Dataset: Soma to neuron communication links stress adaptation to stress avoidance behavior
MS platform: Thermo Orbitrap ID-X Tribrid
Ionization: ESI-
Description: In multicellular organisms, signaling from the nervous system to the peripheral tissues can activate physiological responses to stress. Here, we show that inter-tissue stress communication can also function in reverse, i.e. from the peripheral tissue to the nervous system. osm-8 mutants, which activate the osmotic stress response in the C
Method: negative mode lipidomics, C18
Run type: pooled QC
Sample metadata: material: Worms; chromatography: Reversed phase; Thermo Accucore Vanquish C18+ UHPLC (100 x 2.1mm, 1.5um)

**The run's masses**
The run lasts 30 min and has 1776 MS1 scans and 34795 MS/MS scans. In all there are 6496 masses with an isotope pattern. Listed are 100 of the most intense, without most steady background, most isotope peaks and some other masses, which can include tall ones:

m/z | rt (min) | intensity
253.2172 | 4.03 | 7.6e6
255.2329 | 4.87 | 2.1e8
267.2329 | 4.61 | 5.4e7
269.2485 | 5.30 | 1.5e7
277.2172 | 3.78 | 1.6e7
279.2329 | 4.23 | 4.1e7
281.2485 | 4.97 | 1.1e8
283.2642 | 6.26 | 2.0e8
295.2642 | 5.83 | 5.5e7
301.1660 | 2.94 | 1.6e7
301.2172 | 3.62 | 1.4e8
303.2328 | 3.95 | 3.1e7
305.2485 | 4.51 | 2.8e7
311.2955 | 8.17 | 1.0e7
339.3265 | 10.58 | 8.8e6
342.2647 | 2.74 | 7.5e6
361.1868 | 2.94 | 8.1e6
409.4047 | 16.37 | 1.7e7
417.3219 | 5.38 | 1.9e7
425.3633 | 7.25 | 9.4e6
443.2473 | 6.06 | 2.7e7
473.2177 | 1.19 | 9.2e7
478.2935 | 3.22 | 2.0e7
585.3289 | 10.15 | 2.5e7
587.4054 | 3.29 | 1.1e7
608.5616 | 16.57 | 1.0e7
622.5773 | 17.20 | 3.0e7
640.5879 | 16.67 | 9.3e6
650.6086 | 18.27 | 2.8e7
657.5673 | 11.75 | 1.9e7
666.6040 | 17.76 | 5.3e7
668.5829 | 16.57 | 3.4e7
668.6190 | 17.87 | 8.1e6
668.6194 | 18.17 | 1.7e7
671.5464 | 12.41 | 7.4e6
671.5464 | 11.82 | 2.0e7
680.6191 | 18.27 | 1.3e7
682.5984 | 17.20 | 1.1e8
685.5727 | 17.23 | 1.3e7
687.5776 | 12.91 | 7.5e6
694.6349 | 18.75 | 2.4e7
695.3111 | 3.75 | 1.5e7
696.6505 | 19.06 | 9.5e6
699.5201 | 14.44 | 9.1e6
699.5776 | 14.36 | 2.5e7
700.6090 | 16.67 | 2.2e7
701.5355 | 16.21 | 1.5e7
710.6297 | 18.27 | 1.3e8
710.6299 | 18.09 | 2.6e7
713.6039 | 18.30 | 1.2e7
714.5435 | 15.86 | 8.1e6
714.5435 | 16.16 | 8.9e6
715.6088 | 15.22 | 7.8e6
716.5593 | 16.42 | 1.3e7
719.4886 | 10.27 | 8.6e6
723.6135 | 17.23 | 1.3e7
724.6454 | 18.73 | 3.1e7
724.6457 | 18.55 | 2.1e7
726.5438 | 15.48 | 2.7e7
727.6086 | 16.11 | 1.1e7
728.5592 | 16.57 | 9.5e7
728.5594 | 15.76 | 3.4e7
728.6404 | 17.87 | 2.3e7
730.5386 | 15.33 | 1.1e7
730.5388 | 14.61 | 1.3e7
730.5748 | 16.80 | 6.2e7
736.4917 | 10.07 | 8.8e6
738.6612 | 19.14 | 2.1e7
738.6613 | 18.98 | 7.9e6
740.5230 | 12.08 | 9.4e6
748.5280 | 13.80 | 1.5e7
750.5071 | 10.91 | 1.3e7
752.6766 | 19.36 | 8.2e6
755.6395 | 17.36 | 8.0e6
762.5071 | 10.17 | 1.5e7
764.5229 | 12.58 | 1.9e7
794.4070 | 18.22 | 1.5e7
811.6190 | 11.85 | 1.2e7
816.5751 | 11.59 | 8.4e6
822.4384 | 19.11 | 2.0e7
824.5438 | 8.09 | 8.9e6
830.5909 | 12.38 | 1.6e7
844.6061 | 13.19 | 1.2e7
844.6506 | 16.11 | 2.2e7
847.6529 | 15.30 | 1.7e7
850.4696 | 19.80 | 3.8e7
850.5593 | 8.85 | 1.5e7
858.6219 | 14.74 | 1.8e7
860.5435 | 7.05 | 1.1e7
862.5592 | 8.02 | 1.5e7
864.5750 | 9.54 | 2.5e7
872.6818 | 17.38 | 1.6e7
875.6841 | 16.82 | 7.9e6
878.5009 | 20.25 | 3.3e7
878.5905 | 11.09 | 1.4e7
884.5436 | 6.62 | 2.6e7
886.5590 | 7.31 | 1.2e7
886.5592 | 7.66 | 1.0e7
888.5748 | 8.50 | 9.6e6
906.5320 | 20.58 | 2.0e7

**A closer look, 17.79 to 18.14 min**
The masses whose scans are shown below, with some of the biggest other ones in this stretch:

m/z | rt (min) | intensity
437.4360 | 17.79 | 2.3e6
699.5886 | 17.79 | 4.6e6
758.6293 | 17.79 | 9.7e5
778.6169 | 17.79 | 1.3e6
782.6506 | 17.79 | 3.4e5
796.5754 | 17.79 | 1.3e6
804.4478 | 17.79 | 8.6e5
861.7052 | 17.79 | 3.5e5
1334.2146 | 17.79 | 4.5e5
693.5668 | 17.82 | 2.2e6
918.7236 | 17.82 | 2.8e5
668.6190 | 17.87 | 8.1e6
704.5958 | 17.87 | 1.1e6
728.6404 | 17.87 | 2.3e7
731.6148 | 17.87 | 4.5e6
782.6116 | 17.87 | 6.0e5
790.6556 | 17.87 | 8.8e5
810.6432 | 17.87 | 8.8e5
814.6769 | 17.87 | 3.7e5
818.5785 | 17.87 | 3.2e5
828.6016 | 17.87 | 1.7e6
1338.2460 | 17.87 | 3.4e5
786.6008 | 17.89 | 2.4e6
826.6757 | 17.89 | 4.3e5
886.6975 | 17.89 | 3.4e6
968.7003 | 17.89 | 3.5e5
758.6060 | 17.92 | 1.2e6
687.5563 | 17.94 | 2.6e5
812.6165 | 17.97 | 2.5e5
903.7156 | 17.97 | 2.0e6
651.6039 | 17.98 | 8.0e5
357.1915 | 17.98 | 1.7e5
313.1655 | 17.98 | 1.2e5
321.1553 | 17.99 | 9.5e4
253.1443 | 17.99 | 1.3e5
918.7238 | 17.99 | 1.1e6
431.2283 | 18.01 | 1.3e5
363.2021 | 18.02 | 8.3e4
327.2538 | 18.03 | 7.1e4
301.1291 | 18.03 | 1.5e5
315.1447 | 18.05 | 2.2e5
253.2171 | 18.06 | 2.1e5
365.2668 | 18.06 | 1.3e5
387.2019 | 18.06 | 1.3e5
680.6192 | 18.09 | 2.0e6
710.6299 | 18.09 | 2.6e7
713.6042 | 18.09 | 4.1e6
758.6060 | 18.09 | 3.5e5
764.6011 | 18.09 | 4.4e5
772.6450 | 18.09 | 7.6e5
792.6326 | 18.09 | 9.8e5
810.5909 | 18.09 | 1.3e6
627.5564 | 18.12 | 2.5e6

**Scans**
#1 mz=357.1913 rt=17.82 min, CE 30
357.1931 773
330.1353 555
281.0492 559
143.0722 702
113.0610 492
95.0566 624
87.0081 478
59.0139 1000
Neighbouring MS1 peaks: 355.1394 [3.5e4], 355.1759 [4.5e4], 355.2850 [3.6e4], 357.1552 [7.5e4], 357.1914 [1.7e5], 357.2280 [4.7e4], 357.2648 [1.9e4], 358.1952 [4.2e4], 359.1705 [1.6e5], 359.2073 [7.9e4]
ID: Composition C18H29O7-; not identified further. A better scan would help confirm this. (p = 0.97).
Peak formulas, by exact mass:
  59.0139 = C2H3O2-
  87.0081 = C3H3O3-
  113.0610 = C6H9O2-
  143.0722 = C7H11O3-
  357.1931 = C18H29O7- precursor

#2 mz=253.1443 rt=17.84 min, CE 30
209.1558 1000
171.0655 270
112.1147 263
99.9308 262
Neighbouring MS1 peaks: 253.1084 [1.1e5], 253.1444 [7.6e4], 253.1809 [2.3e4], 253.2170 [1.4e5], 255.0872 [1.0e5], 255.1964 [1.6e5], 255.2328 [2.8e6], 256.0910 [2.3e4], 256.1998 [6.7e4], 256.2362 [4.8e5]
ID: Composition C14H21O4-; not identified further. A better scan would help confirm this. The spectrum may be mixed.

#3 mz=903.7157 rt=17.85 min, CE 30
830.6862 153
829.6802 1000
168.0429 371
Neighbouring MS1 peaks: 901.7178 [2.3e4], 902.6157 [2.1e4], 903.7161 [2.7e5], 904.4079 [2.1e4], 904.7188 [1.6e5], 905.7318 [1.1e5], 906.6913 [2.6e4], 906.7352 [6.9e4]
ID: Tentatively the lipid SM 43:1;O3 (C48H97N2O7P, [M+CH3COO]-). (p = 0.68).
Peak formulas, by exact mass:
  168.0429 = C4H11NO4P-
  829.6802 = C47H94N2O7P- (loss of C3H6O2)

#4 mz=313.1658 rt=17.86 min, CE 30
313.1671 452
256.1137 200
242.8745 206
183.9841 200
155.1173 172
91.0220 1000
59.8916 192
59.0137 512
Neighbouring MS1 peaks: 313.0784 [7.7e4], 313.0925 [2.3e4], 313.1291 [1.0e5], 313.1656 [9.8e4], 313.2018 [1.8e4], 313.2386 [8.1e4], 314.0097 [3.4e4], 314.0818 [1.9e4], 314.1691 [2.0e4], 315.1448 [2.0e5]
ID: Best ion formula, uncertain: C16H25O6-. A better scan would help confirm this. Much of the strong signal is not assigned to this ion. The spectrum may be mixed.

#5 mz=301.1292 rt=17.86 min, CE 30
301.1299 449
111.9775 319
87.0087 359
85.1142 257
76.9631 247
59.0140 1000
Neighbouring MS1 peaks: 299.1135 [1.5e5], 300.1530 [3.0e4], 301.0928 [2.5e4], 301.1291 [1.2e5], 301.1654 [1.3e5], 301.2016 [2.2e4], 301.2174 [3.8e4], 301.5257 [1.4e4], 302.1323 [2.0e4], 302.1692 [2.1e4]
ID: Composition C14H21O7-; not identified further. A better scan would help confirm this. (p = 0.93) The spectrum may be mixed.
Peak formulas, by exact mass:
  59.0140 = C2H3O2-
  87.0087 = C3H3O3-
  301.1299 = C14H21O7- precursor

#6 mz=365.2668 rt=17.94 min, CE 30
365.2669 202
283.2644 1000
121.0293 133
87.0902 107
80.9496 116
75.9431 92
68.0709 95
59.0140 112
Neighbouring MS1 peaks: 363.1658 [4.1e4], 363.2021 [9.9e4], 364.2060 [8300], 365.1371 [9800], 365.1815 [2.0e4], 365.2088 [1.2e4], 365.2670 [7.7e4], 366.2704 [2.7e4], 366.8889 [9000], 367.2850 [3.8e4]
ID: Ranked ion formulas (unconfirmed): C20H36F3O2- 0.14. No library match.

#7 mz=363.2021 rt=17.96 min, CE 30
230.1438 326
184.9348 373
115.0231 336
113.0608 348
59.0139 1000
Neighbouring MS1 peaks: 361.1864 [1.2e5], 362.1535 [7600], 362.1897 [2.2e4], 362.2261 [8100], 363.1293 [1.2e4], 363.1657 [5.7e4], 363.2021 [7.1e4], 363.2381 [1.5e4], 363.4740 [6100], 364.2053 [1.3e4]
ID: Best ion formula, uncertain: C17H31O8-. (p = 0.85) The spectrum may be mixed.
Peak formulas, by exact mass:
  59.0139 = C2H3O2-
  113.0608 = C6H9O2-

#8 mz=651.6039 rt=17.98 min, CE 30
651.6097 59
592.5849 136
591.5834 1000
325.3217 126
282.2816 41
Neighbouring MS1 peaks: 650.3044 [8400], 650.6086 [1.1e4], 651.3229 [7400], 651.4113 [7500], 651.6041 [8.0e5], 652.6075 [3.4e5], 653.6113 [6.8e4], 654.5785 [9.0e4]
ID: C40H79N2O4-; most likely C38H76N2O2 as [M+CH3COO]-. No structure assigned. (p = 0.97).
Peak formulas, by exact mass:
  325.3217 = C20H41N2O-
  591.5834 = C38H75N2O2- (loss of C2H4O2)
  651.6097 = C40H79N2O4- precursor
Structure candidates for C38H76N2O2 [M+CH3COO]-, most likely first:
  CCCCCCCCCCCCCCCCCC(=O)NCCNC(=O)CCCCCCCCCCCCCCCCC, p=31%
  not listed, p=69%

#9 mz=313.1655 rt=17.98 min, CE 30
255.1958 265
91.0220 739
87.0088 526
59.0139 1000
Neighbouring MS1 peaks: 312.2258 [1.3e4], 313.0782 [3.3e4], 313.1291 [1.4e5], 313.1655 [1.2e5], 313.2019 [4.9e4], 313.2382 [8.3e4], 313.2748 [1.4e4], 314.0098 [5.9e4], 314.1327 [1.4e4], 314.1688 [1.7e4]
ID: Best ion formula, uncertain: C16H25O6-. A better scan would help confirm this. (p = 0.79) The spectrum may be mixed.
Peak formulas, by exact mass:
  59.0139 = C2H3O2-
  87.0088 = C3H3O3-

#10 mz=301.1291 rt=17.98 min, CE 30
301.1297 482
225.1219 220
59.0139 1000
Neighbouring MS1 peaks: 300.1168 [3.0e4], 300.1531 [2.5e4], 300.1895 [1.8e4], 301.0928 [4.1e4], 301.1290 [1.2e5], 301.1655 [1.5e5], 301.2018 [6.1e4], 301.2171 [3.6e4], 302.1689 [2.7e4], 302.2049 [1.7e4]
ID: Composition C14H21O7-; not identified further. A better scan would help confirm this. (p = 0.93) The spectrum may be mixed.
Peak formulas, by exact mass:
  59.0139 = C2H3O2-
  301.1297 = C14H21O7- precursor

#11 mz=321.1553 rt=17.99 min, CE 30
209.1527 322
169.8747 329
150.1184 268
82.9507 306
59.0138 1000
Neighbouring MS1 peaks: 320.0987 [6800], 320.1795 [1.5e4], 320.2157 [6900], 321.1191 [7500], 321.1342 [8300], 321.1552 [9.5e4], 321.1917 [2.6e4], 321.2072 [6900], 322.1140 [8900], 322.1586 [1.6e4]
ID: Composition C14H25O8-; not identified further. A better scan would help confirm this.

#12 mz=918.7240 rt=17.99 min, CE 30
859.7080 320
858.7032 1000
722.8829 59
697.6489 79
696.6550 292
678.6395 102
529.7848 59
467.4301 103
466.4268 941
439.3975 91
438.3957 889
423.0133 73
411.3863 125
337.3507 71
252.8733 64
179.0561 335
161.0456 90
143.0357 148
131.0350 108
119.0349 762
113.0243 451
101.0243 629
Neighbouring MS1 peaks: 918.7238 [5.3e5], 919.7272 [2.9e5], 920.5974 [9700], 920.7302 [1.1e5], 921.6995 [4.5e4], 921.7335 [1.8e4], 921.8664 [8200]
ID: C51H100NO12-; most likely C49H97NO10 as [M+CH3COO]-. No structure assigned. (p = 0.94).
Peak formulas, by exact mass:
  101.0243 = C4H5O3-
  113.0243 = C5H5O3-
  119.0349 = C4H7O4-
  131.0350 = C5H7O4-
  143.0357 = C6H7O4-
  161.0456 = C6H9O5-
  179.0561 = C6H11O6-
  411.3863 = C29H49N-•
  438.3957 = C27H52NO3-
  466.4268 = C29H56NO3-
  678.6395 = C43H84NO4-
  858.7032 = C49H96NO10- (loss of C2H4O2)

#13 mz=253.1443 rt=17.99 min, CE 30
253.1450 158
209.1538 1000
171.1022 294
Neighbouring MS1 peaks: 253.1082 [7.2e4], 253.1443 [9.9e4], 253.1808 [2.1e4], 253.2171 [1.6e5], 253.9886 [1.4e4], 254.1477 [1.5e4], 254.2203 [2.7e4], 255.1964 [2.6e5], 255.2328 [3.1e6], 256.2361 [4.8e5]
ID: C14H21O4-; most likely C14H22O4 as [M-H]-. No structure assigned. (p = 0.79) The spectrum may be mixed.
Peak formulas, by exact mass:
  171.1022 = C9H15O3- (loss of C5H6O)
  209.1538 = C13H21O2- (loss of CO2)
  253.1450 = C14H21O4- precursor
Structure candidates for C14H22O4 [M-H]-, most likely first:
  C=C1C(=O)OC(CCCCCCCC)C1C(=O)O, p=14%
  not listed, p=86%

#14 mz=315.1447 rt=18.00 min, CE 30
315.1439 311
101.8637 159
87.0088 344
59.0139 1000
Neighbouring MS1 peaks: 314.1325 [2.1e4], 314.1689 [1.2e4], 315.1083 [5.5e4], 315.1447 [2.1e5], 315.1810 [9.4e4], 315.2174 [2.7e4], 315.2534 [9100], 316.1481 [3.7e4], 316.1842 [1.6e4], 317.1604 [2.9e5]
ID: Composition C15H23O7-; not identified further. A better scan would help confirm this. (p = 0.93).
Peak formulas, by exact mass:
  59.0139 = C2H3O2-
  87.0088 = C3H3O3-
  315.1439 = C15H23O7- precursor

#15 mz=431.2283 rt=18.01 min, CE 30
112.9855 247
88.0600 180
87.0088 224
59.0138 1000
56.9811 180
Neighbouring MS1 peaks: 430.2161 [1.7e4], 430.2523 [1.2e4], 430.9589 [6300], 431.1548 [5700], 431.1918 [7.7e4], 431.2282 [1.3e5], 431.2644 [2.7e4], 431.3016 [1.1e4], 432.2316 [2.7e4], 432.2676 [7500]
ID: Composition C21H35O9-; not identified further. A better scan would help confirm this. (p = 0.98) The spectrum may be mixed.
Peak formulas, by exact mass:
  59.0138 = C2H3O2-
  87.0088 = C3H3O3-

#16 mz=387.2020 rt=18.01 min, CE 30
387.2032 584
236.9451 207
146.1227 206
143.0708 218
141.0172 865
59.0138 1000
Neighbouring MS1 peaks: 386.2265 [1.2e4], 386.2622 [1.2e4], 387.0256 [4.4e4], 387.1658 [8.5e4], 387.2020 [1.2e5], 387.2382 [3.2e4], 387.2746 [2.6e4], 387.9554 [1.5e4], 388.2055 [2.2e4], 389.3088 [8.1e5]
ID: Best ion formula, uncertain: C19H31O8-. The spectrum may be mixed.

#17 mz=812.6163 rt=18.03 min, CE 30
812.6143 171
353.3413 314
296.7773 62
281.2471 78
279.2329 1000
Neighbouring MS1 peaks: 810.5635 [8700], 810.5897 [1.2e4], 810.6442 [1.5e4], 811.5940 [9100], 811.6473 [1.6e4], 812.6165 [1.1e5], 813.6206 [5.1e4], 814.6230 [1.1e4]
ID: Composition C46H87NO8P-; not identified further. (p = 0.98).
Peak formulas, by exact mass:
  279.2329 = C18H31O2-
  812.6143 = C46H87NO8P- precursor

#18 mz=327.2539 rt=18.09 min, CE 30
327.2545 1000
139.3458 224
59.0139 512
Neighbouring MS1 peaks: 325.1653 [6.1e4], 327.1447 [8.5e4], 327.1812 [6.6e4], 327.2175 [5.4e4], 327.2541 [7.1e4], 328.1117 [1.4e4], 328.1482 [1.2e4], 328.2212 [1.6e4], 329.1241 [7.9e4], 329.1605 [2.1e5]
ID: Composition C19H35O4-; not identified further. A better scan would help confirm this. (p = 0.97) The spectrum may be mixed.
Peak formulas, by exact mass:
  59.0139 = C2H3O2-
  327.2545 = C19H35O4- precursor

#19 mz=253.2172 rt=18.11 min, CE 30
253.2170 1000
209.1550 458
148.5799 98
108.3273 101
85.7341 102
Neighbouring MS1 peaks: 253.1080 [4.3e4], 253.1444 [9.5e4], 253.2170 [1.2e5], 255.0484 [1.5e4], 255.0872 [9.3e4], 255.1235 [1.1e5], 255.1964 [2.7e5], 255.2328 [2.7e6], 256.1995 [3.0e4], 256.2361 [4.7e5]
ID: Composition C16H29O2-; not identified further. A better scan would help confirm this. (p = 0.97) The spectrum may be mixed.
Peak formulas, by exact mass:
  209.1550 = C13H21O2- (loss of C3H8)
  253.2170 = C16H29O2- precursor

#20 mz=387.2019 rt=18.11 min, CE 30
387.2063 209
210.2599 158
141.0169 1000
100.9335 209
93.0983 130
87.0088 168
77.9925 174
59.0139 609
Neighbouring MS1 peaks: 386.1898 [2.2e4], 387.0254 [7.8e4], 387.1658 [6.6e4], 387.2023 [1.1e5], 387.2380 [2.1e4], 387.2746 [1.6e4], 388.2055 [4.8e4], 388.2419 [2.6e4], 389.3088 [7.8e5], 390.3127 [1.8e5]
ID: Best ion formula, uncertain: C19H31O8-. A better scan would help confirm this. Much of the strong signal is not assigned to this ion. The spectrum may be mixed.

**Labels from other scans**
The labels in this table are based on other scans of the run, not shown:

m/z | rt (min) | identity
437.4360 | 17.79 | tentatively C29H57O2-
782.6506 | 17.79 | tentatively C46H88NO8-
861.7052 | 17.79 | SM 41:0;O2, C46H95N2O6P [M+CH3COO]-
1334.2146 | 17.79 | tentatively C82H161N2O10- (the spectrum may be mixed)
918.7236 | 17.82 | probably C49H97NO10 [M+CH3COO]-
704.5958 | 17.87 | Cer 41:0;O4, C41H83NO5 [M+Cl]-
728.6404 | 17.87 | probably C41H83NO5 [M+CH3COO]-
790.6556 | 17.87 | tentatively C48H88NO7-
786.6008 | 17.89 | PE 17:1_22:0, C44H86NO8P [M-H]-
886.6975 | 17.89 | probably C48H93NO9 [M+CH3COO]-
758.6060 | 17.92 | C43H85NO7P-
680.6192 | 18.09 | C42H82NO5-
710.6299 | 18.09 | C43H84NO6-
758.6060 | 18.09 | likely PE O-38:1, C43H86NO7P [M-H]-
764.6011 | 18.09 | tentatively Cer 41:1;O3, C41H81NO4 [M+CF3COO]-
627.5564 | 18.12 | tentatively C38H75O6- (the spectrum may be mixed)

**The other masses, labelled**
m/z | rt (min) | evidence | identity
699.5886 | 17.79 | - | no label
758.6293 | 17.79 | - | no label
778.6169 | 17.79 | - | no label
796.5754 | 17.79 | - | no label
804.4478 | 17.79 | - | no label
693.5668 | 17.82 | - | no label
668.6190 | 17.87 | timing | probably [M-H]- of the molecule that gives 704.5958 (Cer 41:0;O4)
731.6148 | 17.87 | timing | probably [M+NO3]- of the molecule that gives 704.5958 (Cer 41:0;O4)
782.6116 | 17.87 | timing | probably [M+CF3COO]- of the molecule that gives 704.5958 (Cer 41:0;O4)
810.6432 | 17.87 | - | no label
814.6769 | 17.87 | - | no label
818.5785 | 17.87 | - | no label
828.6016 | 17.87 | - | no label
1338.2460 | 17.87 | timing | probably [2M-H]- of the molecule that gives 704.5958 (Cer 41:0;O4)
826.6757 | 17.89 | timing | probably [M-H]- of the molecule that gives 886.6975 (C48H93NO9)
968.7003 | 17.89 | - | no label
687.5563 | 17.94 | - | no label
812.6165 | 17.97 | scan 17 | C46H87NO8P-
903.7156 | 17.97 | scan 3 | tentatively SM 43:1;O3, C48H97N2O7P [M+CH3COO]-
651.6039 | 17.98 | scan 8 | probably C38H76N2O2 [M+CH3COO]-
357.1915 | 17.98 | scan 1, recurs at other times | probably C18H29O7- (perhaps background, or a peak's tail)
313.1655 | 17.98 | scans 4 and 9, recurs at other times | tentatively C16H25O6- (the spectrum may be mixed) (perhaps background, or a peak's tail)
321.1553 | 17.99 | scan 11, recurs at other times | probably C14H25O8- (perhaps background, or a peak's tail)
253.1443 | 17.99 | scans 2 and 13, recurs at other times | probably C14H22O4 [M-H]- (the spectrum may be mixed) (perhaps background, or a peak's tail)
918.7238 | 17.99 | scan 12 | probably C49H97NO10 [M+CH3COO]-
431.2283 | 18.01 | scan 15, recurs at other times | probably C21H35O9- (the spectrum may be mixed) (perhaps background, or a peak's tail)
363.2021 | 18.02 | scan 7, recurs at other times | tentatively C17H31O8- (the spectrum may be mixed) (perhaps background, or a peak's tail)
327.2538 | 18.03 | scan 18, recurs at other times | probably C19H35O4- (the spectrum may be mixed) (perhaps background, or a peak's tail)
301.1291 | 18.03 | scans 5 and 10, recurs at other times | probably C14H21O7- (the spectrum may be mixed) (perhaps background, or a peak's tail)
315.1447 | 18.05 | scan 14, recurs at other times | probably C15H23O7- (perhaps background, or a peak's tail)
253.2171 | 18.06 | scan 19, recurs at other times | probably C16H29O2- (the spectrum may be mixed) (perhaps background, or a peak's tail)
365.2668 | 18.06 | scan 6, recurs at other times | no label (perhaps background, or a peak's tail)
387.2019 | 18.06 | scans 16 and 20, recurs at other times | tentatively C19H31O8- (the spectrum may be mixed) (perhaps background, or a peak's tail)
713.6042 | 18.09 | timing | probably [M+NO3]- of the molecule that gives 764.6011 (tentatively Cer 41:1;O3)
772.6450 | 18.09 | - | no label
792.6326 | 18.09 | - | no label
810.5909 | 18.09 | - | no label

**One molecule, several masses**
- At 17.87 min, 5 masses probably come from one molecule, Cer 41:0;O4 (C41H83NO5): 704.5958 [M+Cl]-, 668.6190 [M-H]-, 731.6148 [M+NO3]-, 782.6116 [M+CF3COO]- and 1338.2460 [2M-H]-.
- At 17.89 min, 2 masses probably come from one molecule, C48H93NO9: 886.6975 [M+CH3COO]- and 826.6757 [M-H]-.
- At 18.09 min, 2 masses probably come from one molecule, tentatively Cer 41:1;O3 (C41H81NO4): 764.6011 [M+CF3COO]- and 713.6042 [M+NO3]-.